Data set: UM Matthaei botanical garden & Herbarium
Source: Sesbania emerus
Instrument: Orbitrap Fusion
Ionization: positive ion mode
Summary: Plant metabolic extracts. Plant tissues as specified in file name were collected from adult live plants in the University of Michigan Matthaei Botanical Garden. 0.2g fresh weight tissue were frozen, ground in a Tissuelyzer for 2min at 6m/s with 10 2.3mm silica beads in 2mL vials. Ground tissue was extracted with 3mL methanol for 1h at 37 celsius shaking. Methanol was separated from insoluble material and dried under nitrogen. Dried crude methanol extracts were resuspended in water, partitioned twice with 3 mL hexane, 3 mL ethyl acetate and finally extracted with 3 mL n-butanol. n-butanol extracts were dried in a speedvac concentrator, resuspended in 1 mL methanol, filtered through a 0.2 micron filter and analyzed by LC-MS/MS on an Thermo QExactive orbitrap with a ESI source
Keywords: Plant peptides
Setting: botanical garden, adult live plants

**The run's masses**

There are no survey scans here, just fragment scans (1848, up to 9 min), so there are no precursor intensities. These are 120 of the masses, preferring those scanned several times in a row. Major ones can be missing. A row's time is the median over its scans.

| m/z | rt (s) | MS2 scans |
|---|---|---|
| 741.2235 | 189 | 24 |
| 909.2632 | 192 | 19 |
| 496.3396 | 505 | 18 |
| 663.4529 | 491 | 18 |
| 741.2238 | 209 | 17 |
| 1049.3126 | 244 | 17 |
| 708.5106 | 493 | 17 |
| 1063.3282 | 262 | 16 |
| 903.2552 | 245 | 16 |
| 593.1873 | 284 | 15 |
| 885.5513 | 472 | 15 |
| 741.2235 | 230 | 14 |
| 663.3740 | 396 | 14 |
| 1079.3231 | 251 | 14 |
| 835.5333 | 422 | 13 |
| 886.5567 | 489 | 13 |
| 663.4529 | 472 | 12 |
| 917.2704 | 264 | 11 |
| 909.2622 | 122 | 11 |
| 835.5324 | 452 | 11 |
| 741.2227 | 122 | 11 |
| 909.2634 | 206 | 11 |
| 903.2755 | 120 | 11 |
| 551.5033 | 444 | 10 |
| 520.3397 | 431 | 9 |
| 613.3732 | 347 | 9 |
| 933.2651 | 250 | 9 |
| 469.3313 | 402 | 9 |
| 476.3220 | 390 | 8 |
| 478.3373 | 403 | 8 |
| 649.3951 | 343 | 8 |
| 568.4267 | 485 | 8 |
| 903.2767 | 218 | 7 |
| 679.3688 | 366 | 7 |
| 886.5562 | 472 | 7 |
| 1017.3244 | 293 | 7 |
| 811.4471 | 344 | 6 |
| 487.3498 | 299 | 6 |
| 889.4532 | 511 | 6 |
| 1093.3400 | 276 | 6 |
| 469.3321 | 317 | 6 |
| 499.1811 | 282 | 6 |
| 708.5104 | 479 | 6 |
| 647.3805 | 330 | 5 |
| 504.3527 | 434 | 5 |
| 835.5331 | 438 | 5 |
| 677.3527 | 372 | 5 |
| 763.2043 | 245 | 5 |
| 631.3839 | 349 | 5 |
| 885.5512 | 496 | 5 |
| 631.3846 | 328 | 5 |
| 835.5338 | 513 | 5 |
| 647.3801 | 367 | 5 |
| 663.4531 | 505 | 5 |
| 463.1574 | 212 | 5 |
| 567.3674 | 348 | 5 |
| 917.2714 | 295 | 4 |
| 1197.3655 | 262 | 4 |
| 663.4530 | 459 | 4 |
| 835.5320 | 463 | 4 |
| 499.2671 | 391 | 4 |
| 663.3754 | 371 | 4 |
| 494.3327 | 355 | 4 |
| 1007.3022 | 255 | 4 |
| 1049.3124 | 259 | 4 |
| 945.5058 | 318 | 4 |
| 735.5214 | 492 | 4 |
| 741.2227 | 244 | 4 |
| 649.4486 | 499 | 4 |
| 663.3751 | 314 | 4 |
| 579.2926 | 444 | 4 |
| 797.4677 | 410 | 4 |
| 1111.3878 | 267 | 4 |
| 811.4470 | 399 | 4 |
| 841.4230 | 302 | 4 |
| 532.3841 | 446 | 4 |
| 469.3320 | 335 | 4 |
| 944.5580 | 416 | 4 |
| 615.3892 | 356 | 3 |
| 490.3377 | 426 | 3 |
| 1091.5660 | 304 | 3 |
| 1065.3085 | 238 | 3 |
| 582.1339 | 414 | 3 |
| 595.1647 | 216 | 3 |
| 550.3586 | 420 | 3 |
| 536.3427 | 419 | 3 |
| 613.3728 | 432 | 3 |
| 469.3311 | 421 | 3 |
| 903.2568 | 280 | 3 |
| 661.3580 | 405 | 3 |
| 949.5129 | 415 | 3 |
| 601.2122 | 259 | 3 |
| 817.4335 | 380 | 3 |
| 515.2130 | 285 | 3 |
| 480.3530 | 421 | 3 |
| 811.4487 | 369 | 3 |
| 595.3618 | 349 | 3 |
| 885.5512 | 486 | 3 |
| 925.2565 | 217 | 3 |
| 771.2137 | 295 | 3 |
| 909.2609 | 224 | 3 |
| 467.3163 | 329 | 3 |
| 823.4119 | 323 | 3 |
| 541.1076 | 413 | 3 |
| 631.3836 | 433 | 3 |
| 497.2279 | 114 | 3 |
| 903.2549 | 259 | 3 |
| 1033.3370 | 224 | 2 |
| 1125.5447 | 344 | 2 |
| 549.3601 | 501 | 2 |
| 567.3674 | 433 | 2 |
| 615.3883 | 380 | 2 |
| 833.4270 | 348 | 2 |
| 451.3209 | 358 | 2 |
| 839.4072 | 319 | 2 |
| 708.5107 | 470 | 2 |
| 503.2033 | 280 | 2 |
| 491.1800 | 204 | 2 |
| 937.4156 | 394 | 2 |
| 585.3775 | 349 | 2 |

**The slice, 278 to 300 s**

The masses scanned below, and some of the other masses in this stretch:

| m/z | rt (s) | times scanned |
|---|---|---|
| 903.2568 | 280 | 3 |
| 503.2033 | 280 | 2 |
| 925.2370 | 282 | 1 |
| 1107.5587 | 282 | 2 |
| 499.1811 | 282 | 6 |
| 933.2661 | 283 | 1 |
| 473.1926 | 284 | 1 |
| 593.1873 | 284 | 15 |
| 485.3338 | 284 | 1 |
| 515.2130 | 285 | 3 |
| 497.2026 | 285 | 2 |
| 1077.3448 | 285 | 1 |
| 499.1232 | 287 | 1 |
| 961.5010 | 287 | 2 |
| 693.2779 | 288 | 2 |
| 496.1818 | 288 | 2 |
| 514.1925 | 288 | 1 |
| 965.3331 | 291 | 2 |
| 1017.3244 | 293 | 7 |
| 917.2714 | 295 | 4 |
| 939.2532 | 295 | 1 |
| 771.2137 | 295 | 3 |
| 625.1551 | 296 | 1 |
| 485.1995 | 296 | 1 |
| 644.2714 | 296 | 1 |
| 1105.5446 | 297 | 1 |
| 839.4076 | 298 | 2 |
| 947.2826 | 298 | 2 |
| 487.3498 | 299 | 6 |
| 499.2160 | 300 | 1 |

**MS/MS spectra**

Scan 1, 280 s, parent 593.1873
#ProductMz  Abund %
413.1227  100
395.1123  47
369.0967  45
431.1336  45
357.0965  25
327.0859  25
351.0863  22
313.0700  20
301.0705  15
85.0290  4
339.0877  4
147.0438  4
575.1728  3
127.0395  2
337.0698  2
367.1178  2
Ion formula C28H33O14+; adduct and structure open. Confidence 1.00. Class: Flavonoids.
Peak formulas, by exact mass:
m/z 431.1336 C22H23O9+
m/z 413.1227 C22H21O8+
m/z 395.1123 C22H19O7+
m/z 369.0967 C20H17O7+
m/z 357.0965 C19H17O7+
m/z 351.0863 C20H15O6+
m/z 327.0859 C18H15O6+
m/z 313.0700 C17H13O6+
m/z 301.0705 C16H13O6+
m/z 85.0290 C4H5O2+

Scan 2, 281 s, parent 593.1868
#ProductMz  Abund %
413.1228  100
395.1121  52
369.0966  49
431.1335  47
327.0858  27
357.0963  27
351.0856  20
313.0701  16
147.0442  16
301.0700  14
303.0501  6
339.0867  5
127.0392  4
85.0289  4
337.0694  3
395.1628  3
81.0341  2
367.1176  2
Ion C28H33O14+, likely [M+H]+ of C28H32O14; structure open. Confidence 0.99. Class: Flavonoids.
Peak formulas, by exact mass:
m/z 431.1335 C22H23O9+
m/z 413.1228 C22H21O8+
m/z 395.1121 C22H19O7+
m/z 369.0966 C20H17O7+
m/z 357.0963 C19H17O7+
m/z 351.0856 C20H15O6+
m/z 339.0867 C19H15O6+
m/z 327.0858 C18H15O6+
m/z 313.0701 C17H13O6+
m/z 303.0501 C15H11O7+
m/z 301.0700 C16H13O6+
m/z 147.0442 C9H7O2+
m/z 127.0392 C6H7O3+
Chance of each structure for C28H32O14 [M+H]+:
COc1cc(-c2cc(=O)c3c(O)c(C4CC(O)C(O)C(C)O4)c(OC4OC(CO)C(O)C(O)C4O)cc3o2)ccc1O, p=18%
Torosaflavone B 3'-O-glucopyranoside, COc1ccc(-c2cc(=O)c3c(O)c(C4CC(O)C(O)C(C)O4)c(O)cc3o2)cc1OC1OC(CO)C(O)C(O)C1O, p=5%
none of these, p=77%

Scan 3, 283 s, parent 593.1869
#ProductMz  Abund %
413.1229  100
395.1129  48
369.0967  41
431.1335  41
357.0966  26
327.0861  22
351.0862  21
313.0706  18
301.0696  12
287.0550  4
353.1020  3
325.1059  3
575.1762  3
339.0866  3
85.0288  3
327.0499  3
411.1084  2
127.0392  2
Ion formula C28H33O14+; adduct and structure open. Confidence 1.00. Class: Flavonoids.
Peak formulas, by exact mass:
m/z 431.1335 C22H23O9+
m/z 413.1229 C22H21O8+
m/z 395.1129 C22H19O7+
m/z 369.0967 C20H17O7+
m/z 357.0966 C19H17O7+
m/z 351.0862 C20H15O6+
m/z 327.0861 C18H15O6+
m/z 313.0706 C17H13O6+
m/z 301.0696 C16H13O6+
m/z 287.0550 C15H11O6+

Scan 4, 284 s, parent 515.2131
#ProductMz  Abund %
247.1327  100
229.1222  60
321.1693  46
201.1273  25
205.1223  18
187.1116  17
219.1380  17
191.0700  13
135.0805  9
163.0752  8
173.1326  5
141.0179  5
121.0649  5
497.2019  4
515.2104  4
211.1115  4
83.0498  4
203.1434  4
Ion C24H35O12+, likely [M+H]+ of C24H34O12; structure open. Confidence 0.71.
Peak formulas, by exact mass:
m/z 515.2104 C24H35O12+ precursor
m/z 497.2019 C24H33O11+ loss of H2O
m/z 321.1693 C18H25O5+
m/z 247.1327 C15H19O3+
m/z 229.1222 C15H17O2+
m/z 219.1380 C14H19O2+
m/z 205.1223 C13H17O2+
m/z 201.1273 C14H17O+
m/z 191.0700 C11H11O3+
m/z 187.1116 C13H15O+
m/z 173.1326 C13H17+
m/z 163.0752 C10H11O2+
m/z 141.0179 C6H5O4+
m/z 135.0805 C9H11O+
m/z 121.0649 C8H9O+
Chance of each structure for C24H34O12 [M+H]+:
CC(C=CC1(O)C(C)=CC(=O)CC1(C)C)=CC(=O)OCC(O)COC1OC(C(=O)O)C(O)C(O)C1O (in silico), p=7%
CC(C=CC1(O)C(C)=CC(=O)CC1(C)C)=CC(=O)OCC(CO)OC1OC(C(=O)O)C(O)C(O)C1O (in silico), p=3%
none of these, p=90%

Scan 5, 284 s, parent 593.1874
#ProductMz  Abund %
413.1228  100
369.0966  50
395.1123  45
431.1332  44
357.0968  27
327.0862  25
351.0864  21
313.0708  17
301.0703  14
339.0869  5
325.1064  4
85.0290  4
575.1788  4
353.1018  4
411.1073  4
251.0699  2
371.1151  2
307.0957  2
Ion C28H33O14+, likely [M+H]+ of C28H32O14; structure open. Confidence 1.00. Class: Flavonoids.
Peak formulas, by exact mass:
m/z 431.1332 C22H23O9+
m/z 413.1228 C22H21O8+
m/z 395.1123 C22H19O7+
m/z 369.0966 C20H17O7+
m/z 357.0968 C19H17O7+
m/z 351.0864 C20H15O6+
m/z 339.0869 C19H15O6+
m/z 327.0862 C18H15O6+
m/z 325.1064 C19H17O5+
m/z 313.0708 C17H13O6+
m/z 301.0703 C16H13O6+
m/z 85.0290 C4H5O2+
Chance of each structure for C28H32O14 [M+H]+:
COc1cc(-c2cc(=O)c3c(O)c(C4CC(O)C(O)C(C)O4)c(OC4OC(CO)C(O)C(O)C4O)cc3o2)ccc1O, p=18%
Torosaflavone B 3'-O-glucopyranoside, COc1ccc(-c2cc(=O)c3c(O)c(C4CC(O)C(O)C(C)O4)c(O)cc3o2)cc1OC1OC(CO)C(O)C(O)C1O, p=5%
none of these, p=77%

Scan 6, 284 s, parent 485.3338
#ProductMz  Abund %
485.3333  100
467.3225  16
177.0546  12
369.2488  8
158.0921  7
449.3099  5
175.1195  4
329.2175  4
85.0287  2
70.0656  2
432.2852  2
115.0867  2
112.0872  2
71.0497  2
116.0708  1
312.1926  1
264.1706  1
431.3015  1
Ion C24H45N4O6+, likely [M+H]+ of C24H44N4O6; structure open. Confidence 0.94.
Peak formulas, by exact mass:
m/z 485.3333 C24H45N4O6+ precursor
m/z 467.3225 C24H43N4O5+ loss of H2O
m/z 432.2852 C24H38N3O4+ loss of 2 H2O + NH3
m/z 431.3015 C24H39N4O3+ loss of 3 H2O
m/z 369.2488 C18H33N4O4+
m/z 329.2175 C15H29N4O4+
m/z 312.1926 C15H26N3O4+
m/z 264.1706 C14H22N3O2+
m/z 177.0546 C10H9O3+
m/z 175.1195 C6H15N4O2+
m/z 158.0921 C6H12N3O2+
m/z 116.0708 C5H10NO2+
m/z 115.0867 C5H11N2O+
m/z 112.0872 C5H10N3+
m/z 85.0287 C4H5O2+
m/z 71.0497 C4H7O+
m/z 70.0656 C4H8N+

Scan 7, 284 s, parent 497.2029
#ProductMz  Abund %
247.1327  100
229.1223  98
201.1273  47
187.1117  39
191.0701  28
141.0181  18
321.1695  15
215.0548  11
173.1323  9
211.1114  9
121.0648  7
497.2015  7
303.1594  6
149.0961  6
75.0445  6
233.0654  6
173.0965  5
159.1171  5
Elutes with scan 4, and together they fit one molecule, C24H34O12, as [M+H]+ there and [M+H-H2O]+ here. The ion is then C24H33O11+.
Peak formulas, by exact mass:
m/z 497.2015 C24H33O11+ precursor
m/z 321.1695 C18H25O5+
m/z 303.1594 C18H23O4+
m/z 247.1327 C15H19O3+
m/z 233.0654 C9H13O7+
m/z 229.1223 C15H17O2+
m/z 215.0548 C9H11O6+
m/z 211.1114 C15H15O+
m/z 201.1273 C14H17O+
m/z 191.0701 C11H11O3+
m/z 187.1117 C13H15O+
m/z 173.1323 C13H17+
m/z 173.0965 C12H13O+
m/z 159.1171 C12H15+
m/z 149.0961 C10H13O+
m/z 141.0181 C6H5O4+
m/z 121.0648 C8H9O+
m/z 75.0445 C3H7O2+

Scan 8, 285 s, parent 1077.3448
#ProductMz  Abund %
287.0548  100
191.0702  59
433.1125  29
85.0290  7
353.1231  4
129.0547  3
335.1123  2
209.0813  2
Tentative composition C50H61O26+. Confidence 0.61.
Peak formulas, by exact mass:
m/z 433.1125 C21H21O10+
m/z 353.1231 C17H21O8+
m/z 287.0548 C15H11O6+
m/z 191.0702 C11H11O3+
m/z 85.0290 C4H5O2+

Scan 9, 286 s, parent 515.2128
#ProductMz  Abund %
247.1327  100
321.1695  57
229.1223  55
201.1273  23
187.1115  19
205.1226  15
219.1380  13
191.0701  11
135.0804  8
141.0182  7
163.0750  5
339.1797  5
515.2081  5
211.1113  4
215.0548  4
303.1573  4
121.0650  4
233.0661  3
Ion C24H35O12+, likely [M+H]+ of C24H34O12; structure open. Confidence 0.71.
Peak formulas, by exact mass:
m/z 515.2081 C24H35O12+ precursor
m/z 339.1797 C18H27O6+
m/z 321.1695 C18H25O5+
m/z 247.1327 C15H19O3+
m/z 229.1223 C15H17O2+
m/z 219.1380 C14H19O2+
m/z 211.1113 C15H15O+
m/z 205.1226 C13H17O2+
m/z 201.1273 C14H17O+
m/z 191.0701 C11H11O3+
m/z 187.1115 C13H15O+
m/z 163.0750 C10H11O2+
m/z 141.0182 C6H5O4+
m/z 135.0804 C9H11O+
Chance of each structure for C24H34O12 [M+H]+:
CC(C=CC1(O)C(C)=CC(=O)CC1(C)C)=CC(=O)OCC(O)COC1OC(C(=O)O)C(O)C(O)C1O (in silico), p=7%
CC(C=CC1(O)C(C)=CC(=O)CC1(C)C)=CC(=O)OCC(CO)OC1OC(C(=O)O)C(O)C(O)C1O (in silico), p=3%
none of these, p=90%

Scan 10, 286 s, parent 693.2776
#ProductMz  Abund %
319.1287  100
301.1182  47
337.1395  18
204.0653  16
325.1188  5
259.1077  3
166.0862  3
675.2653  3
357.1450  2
Ion C35H41N4O11+, likely [M+H]+ of C35H40N4O11; structure open. Confidence 0.74. Class: Tetrapyrroles and derivatives.
Peak formulas, by exact mass:
m/z 337.1395 C16H21N2O6+
m/z 325.1188 C18H17N2O4+
m/z 319.1287 C16H19N2O5+
m/z 301.1182 C16H17N2O4+
m/z 204.0653 C11H10NO3+
Chance of each structure for C35H40N4O11 [M+H]+:
COC(=O)C1C(=O)c2c([nH]c(Cc3[nH]c(C=O)c(C)c3CCO)c2C)C1c1[nH]c(C=C2NC(=O)C(C(O)CO)=C2CO)c(C)c1CCC(=O)O (in silico), p=11%
none of these, p=89%

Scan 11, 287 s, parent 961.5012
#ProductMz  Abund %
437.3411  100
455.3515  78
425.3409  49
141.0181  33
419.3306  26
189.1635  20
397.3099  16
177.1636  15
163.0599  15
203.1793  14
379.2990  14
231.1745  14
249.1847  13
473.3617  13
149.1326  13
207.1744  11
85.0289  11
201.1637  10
Ion C47H77O20+, likely [M+H]+ of C47H76O20; structure open. Confidence 0.94.
Peak formulas, by exact mass:
m/z 473.3617 C30H49O4+
m/z 455.3515 C30H47O3+
m/z 437.3411 C30H45O2+
m/z 425.3409 C29H45O2+
m/z 419.3306 C30H43O+
m/z 397.3099 C27H41O2+
m/z 379.2990 C27H39O+
m/z 249.1847 C16H25O2+
m/z 231.1745 C16H23O+
m/z 207.1744 C14H23O+
m/z 203.1793 C15H23+
m/z 201.1637 C15H21+
m/z 189.1635 C14H21+
m/z 177.1636 C13H21+
m/z 163.0599 C6H11O5+
m/z 149.1326 C11H17+
m/z 141.0181 C6H5O4+
m/z 85.0289 C4H5O2+

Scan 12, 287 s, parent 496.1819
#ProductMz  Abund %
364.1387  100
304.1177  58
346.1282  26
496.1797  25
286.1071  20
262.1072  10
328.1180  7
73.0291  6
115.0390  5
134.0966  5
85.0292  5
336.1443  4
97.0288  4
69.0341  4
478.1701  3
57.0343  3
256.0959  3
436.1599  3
Ion C23H30NO11+, likely [M+H]+ of C23H29NO11; structure open. Confidence 0.87.
Peak formulas, by exact mass:
m/z 496.1797 C23H30NO11+ precursor
m/z 364.1387 C18H22NO7+
m/z 346.1282 C18H20NO6+
m/z 336.1443 C17H22NO6+
m/z 328.1180 C18H18NO5+
m/z 304.1177 C16H18NO5+
m/z 286.1071 C16H16NO4+
m/z 262.1072 C14H16NO4+
m/z 134.0966 C9H12N+
m/z 115.0390 C5H7O3+
m/z 97.0288 C5H5O2+
m/z 85.0292 C4H5O2+
m/z 73.0291 C3H5O2+

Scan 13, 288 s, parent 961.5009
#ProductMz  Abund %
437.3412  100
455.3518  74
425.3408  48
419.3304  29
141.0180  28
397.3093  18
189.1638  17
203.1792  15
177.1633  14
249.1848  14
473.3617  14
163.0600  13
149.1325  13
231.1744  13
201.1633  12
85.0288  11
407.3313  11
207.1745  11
Ion C47H77O20+, likely [M+H]+ of C47H76O20; structure open. Confidence 0.94.
Peak formulas, by exact mass:
m/z 473.3617 C30H49O4+
m/z 455.3518 C30H47O3+
m/z 437.3412 C30H45O2+
m/z 425.3408 C29H45O2+
m/z 419.3304 C30H43O+
m/z 407.3313 C29H43O+
m/z 397.3093 C27H41O2+
m/z 249.1848 C16H25O2+
m/z 231.1744 C16H23O+
m/z 207.1745 C14H23O+
m/z 203.1792 C15H23+
m/z 201.1633 C15H21+
m/z 189.1638 C14H21+
m/z 177.1633 C13H21+
m/z 163.0600 C6H11O5+
m/z 149.1325 C11H17+
m/z 141.0180 C6H5O4+
m/z 85.0288 C4H5O2+

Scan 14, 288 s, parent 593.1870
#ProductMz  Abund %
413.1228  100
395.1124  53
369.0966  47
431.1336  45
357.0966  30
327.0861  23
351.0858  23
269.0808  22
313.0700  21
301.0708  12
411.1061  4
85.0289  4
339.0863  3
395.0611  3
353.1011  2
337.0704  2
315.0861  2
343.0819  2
Ion C28H33O14+, likely [M+H]+ of C28H32O14; structure open. Confidence 0.99. Class: Flavonoids.
Peak formulas, by exact mass:
m/z 431.1336 C22H23O9+
m/z 413.1228 C22H21O8+
m/z 395.1124 C22H19O7+
m/z 369.0966 C20H17O7+
m/z 357.0966 C19H17O7+
m/z 351.0858 C20H15O6+
m/z 327.0861 C18H15O6+
m/z 313.0700 C17H13O6+
m/z 301.0708 C16H13O6+
m/z 269.0808 C16H13O4+
Chance of each structure for C28H32O14 [M+H]+:
COc1cc(-c2cc(=O)c3c(O)c(C4CC(O)C(O)C(C)O4)c(OC4OC(CO)C(O)C(O)C4O)cc3o2)ccc1O, p=18%
Torosaflavone B 3'-O-glucopyranoside, COc1ccc(-c2cc(=O)c3c(O)c(C4CC(O)C(O)C(C)O4)c(O)cc3o2)cc1OC1OC(CO)C(O)C(O)C1O, p=5%
none of these, p=77%

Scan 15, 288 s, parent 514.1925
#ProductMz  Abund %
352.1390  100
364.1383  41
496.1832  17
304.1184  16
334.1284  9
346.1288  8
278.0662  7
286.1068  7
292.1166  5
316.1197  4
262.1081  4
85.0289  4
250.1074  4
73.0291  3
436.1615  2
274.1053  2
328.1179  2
Tentative composition C23H32NO12+. Confidence 0.79.
Peak formulas, by exact mass:
m/z 496.1832 C23H30NO11+ loss of H2O
m/z 364.1383 C18H22NO7+
m/z 352.1390 C17H22NO7+
m/z 346.1288 C18H20NO6+
m/z 334.1284 C17H20NO6+
m/z 304.1184 C16H18NO5+
m/z 286.1068 C16H16NO4+
m/z 278.0662 C13H12NO6+
m/z 262.1081 C14H16NO4+

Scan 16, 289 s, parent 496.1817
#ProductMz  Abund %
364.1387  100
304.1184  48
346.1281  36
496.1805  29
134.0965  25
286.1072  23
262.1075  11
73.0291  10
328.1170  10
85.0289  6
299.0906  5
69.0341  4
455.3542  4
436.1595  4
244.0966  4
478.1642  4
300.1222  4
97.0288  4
Ion C23H30NO11+, likely [M+H]+ of C23H29NO11; structure open. Confidence 0.87.
Peak formulas, by exact mass:
m/z 496.1805 C23H30NO11+ precursor
m/z 364.1387 C18H22NO7+
m/z 346.1281 C18H20NO6+
m/z 328.1170 C18H18NO5+
m/z 304.1184 C16H18NO5+
m/z 299.0906 C17H15O5+
m/z 286.1072 C16H16NO4+
m/z 262.1075 C14H16NO4+
m/z 134.0965 C9H12N+
m/z 85.0289 C4H5O2+
m/z 73.0291 C3H5O2+
m/z 69.0341 C4H5O+

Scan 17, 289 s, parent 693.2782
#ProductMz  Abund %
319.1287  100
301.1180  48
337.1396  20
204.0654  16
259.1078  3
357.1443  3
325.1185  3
Tentative composition C35H41N4O11+. Confidence 0.74. Class: Tetrapyrroles and derivatives.
Peak formulas, by exact mass:
m/z 337.1396 C16H21N2O6+
m/z 319.1287 C16H19N2O5+
m/z 301.1180 C16H17N2O4+
m/z 204.0654 C11H10NO3+

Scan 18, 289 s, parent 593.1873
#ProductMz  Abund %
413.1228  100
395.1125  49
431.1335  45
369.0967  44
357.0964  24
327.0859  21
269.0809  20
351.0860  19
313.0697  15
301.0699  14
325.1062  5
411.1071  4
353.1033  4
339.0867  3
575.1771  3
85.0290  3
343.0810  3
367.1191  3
Ion C28H33O14+, likely [M+H]+ of C28H32O14; structure open. Confidence 0.99. Class: Flavonoids.
Peak formulas, by exact mass:
m/z 431.1335 C22H23O9+
m/z 413.1228 C22H21O8+
m/z 395.1125 C22H19O7+
m/z 369.0967 C20H17O7+
m/z 357.0964 C19H17O7+
m/z 351.0860 C20H15O6+
m/z 327.0859 C18H15O6+
m/z 325.1062 C19H17O5+
m/z 313.0697 C17H13O6+
m/z 301.0699 C16H13O6+
m/z 269.0809 C16H13O4+
Chance of each structure for C28H32O14 [M+H]+:
COc1cc(-c2cc(=O)c3c(O)c(C4CC(O)C(O)C(C)O4)c(OC4OC(CO)C(O)C(O)C4O)cc3o2)ccc1O, p=18%
Torosaflavone B 3'-O-glucopyranoside, COc1ccc(-c2cc(=O)c3c(O)c(C4CC(O)C(O)C(C)O4)c(O)cc3o2)cc1OC1OC(CO)C(O)C(O)C1O, p=5%
none of these, p=77%

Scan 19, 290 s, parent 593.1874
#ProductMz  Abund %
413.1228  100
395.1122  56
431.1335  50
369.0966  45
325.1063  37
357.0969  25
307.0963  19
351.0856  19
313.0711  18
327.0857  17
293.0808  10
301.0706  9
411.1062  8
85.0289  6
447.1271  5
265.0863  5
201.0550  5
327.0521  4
Ion formula C28H33O14+; adduct and structure open. Confidence 1.00. Class: Flavonoids.
Peak formulas, by exact mass:
m/z 447.1271 C22H23O10+
m/z 431.1335 C22H23O9+
m/z 413.1228 C22H21O8+
m/z 411.1062 C22H19O8+
m/z 395.1122 C22H19O7+
m/z 369.0966 C20H17O7+
m/z 357.0969 C19H17O7+
m/z 351.0856 C20H15O6+
m/z 327.0857 C18H15O6+
m/z 325.1063 C19H17O5+
m/z 313.0711 C17H13O6+
m/z 307.0963 C19H15O4+
m/z 301.0706 C16H13O6+
m/z 293.0808 C18H13O4+
m/z 265.0863 C17H13O3+
m/z 201.0550 C12H9O3+
m/z 85.0289 C4H5O2+

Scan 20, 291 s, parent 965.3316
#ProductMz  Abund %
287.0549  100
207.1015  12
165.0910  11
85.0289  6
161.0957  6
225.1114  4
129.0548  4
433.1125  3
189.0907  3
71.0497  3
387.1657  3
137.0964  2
Tentative composition C45H57O23+. A better scan would help confirm this. Confidence 0.72.
Peak formulas, by exact mass:
m/z 287.0549 C15H11O6+
m/z 225.1114 C12H17O4+
m/z 207.1015 C12H15O3+
m/z 165.0910 C10H13O2+
m/z 161.0957 C11H13O+
m/z 85.0289 C4H5O2+

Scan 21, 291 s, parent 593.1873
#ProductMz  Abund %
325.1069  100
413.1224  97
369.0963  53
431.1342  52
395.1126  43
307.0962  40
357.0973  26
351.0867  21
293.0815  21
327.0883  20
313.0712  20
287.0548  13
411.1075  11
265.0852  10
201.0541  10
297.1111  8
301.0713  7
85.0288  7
Ion C28H33O14+, likely [M+H]+ of C28H32O14; structure open. Confidence 0.94.
Peak formulas, by exact mass:
m/z 431.1342 C22H23O9+
m/z 413.1224 C22H21O8+
m/z 411.1075 C22H19O8+
m/z 395.1126 C22H19O7+
m/z 369.0963 C20H17O7+
m/z 357.0973 C19H17O7+
m/z 351.0867 C20H15O6+
m/z 325.1069 C19H17O5+
m/z 313.0712 C17H13O6+
m/z 307.0962 C19H15O4+
m/z 301.0713 C16H13O6+
m/z 297.1111 C18H17O4+
m/z 293.0815 C18H13O4+
m/z 287.0548 C15H11O6+
m/z 265.0852 C17H13O3+
m/z 201.0541 C12H9O3+
m/z 85.0288 C4H5O2+
Chance of each structure for C28H32O14 [M+H]+:
COc1cc(-c2cc(=O)c3c(O)c(C4CC(O)C(O)C(C)O4)c(OC4OC(CO)C(O)C(O)C4O)cc3o2)ccc1O, p=18%
Torosaflavone B 3'-O-glucopyranoside, COc1ccc(-c2cc(=O)c3c(O)c(C4CC(O)C(O)C(C)O4)c(O)cc3o2)cc1OC1OC(CO)C(O)C(O)C1O, p=5%
none of these, p=77%

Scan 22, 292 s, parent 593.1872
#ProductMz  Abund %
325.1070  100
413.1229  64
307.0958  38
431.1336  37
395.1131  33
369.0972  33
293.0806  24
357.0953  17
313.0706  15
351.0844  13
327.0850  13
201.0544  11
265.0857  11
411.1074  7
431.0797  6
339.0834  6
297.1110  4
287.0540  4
Ion C28H33O14+, likely [M+H]+ of C28H32O14; structure open. Confidence 0.92.
Peak formulas, by exact mass:
m/z 431.1336 C22H23O9+
m/z 413.1229 C22H21O8+
m/z 411.1074 C22H19O8+
m/z 395.1131 C22H19O7+
m/z 369.0972 C20H17O7+
m/z 327.0850 C18H15O6+
m/z 325.1070 C19H17O5+
m/z 313.0706 C17H13O6+
m/z 307.0958 C19H15O4+
m/z 297.1110 C18H17O4+
m/z 293.0806 C18H13O4+
m/z 265.0857 C17H13O3+
m/z 201.0544 C12H9O3+

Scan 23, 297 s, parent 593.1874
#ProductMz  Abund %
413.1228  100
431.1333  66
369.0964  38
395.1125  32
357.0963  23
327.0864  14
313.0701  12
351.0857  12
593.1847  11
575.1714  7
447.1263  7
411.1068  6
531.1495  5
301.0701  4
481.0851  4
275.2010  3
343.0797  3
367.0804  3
Ion C28H33O14+, likely [M+H]+ of C28H32O14; structure open. Confidence 0.98. Class: Flavonoids.
Peak formulas, by exact mass:
m/z 593.1847 C28H33O14+ precursor
m/z 531.1495 C26H27O12+ loss of C2H6O2
m/z 431.1333 C22H23O9+
m/z 413.1228 C22H21O8+
m/z 411.1068 C22H19O8+
m/z 395.1125 C22H19O7+
m/z 369.0964 C20H17O7+
m/z 357.0963 C19H17O7+
m/z 351.0857 C20H15O6+
m/z 327.0864 C18H15O6+
m/z 313.0701 C17H13O6+
m/z 301.0701 C16H13O6+
Chance of each structure for C28H32O14 [M+H]+:
COc1cc(-c2cc(=O)c3c(O)c(C4CC(O)C(O)C(C)O4)c(OC4OC(CO)C(O)C(O)C4O)cc3o2)ccc1O, p=18%
Torosaflavone B 3'-O-glucopyranoside, COc1ccc(-c2cc(=O)c3c(O)c(C4CC(O)C(O)C(C)O4)c(O)cc3o2)cc1OC1OC(CO)C(O)C(O)C1O, p=5%
none of these, p=77%

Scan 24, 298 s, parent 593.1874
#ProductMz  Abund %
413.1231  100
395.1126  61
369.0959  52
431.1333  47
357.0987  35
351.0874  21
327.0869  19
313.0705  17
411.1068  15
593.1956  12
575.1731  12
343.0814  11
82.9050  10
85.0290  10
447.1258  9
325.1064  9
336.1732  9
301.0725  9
Ion C28H33O14+, likely [M+H]+ of C28H32O14; structure open. Confidence 0.97.
Peak formulas, by exact mass:
m/z 431.1333 C22H23O9+
m/z 413.1231 C22H21O8+
m/z 411.1068 C22H19O8+
m/z 395.1126 C22H19O7+
m/z 369.0959 C20H17O7+
m/z 351.0874 C20H15O6+
m/z 343.0814 C18H15O7+
m/z 327.0869 C18H15O6+
m/z 325.1064 C19H17O5+
m/z 313.0705 C17H13O6+
m/z 85.0290 C4H5O2+
Chance of each structure for C28H32O14 [M+H]+:
COc1cc(-c2cc(=O)c3c(O)c(C4CC(O)C(O)C(C)O4)c(OC4OC(CO)C(O)C(O)C4O)cc3o2)ccc1O, p=18%
Torosaflavone B 3'-O-glucopyranoside, COc1ccc(-c2cc(=O)c3c(O)c(C4CC(O)C(O)C(C)O4)c(O)cc3o2)cc1OC1OC(CO)C(O)C(O)C1O, p=5%
none of these, p=77%

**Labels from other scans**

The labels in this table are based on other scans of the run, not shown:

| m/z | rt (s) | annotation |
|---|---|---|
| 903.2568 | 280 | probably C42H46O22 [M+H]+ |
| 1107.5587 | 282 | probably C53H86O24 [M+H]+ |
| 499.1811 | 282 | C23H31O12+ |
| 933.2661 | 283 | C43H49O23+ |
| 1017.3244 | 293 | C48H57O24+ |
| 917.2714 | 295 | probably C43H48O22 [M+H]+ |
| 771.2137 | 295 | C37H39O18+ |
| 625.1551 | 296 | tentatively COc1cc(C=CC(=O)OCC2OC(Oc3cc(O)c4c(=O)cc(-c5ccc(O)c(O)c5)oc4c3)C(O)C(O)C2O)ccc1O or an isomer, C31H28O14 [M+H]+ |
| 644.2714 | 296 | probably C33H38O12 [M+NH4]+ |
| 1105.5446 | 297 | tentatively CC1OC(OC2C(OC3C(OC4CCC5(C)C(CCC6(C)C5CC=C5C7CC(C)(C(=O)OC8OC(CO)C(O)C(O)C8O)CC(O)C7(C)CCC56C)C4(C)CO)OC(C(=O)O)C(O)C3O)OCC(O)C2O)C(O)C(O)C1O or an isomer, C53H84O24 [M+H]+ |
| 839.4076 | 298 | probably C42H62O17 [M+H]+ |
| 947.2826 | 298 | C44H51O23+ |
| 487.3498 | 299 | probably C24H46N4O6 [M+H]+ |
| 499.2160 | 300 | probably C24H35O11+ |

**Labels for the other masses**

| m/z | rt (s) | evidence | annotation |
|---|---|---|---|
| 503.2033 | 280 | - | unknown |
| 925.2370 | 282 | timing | probably [M+Na]+ of the molecule that gives 903.2568 (C42H46O22) |
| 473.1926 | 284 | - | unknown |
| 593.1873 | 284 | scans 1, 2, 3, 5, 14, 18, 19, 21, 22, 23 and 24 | probably C28H32O14 [M+H]+ |
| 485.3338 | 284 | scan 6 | probably C24H44N4O6 [M+H]+ |
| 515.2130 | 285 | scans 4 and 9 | probably C24H34O12 [M+H]+ |
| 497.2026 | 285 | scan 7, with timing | probably [M+H-H2O]+ of the molecule that gives 515.2130 (C24H34O12) |
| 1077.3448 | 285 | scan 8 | tentatively C50H61O26+ |
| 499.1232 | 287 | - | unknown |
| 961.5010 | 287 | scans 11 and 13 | probably C47H76O20 [M+H]+ |
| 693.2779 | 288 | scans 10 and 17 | probably C35H40N4O11 [M+H]+ |
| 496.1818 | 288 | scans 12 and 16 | probably C23H29NO11 [M+H]+ |
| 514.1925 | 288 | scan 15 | tentatively C23H32NO12+ |
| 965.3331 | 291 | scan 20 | tentatively C45H57O23+ |
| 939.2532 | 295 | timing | probably [M+Na]+ of the molecule that gives 917.2714 (C43H48O22) |
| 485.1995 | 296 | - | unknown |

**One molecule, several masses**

- At 280 s, 2 masses probably come from one molecule, C42H46O22: 903.2568 [M+H]+ and 925.2370 [M+Na]+.
- At 285 s, 2 masses probably come from one molecule, C24H34O12: 515.2130 [M+H]+ and 497.2026 [M+H-H2O]+.
- At 295 s, 2 masses probably come from one molecule, C43H48O22: 917.2714 [M+H]+ and 939.2532 [M+Na]+.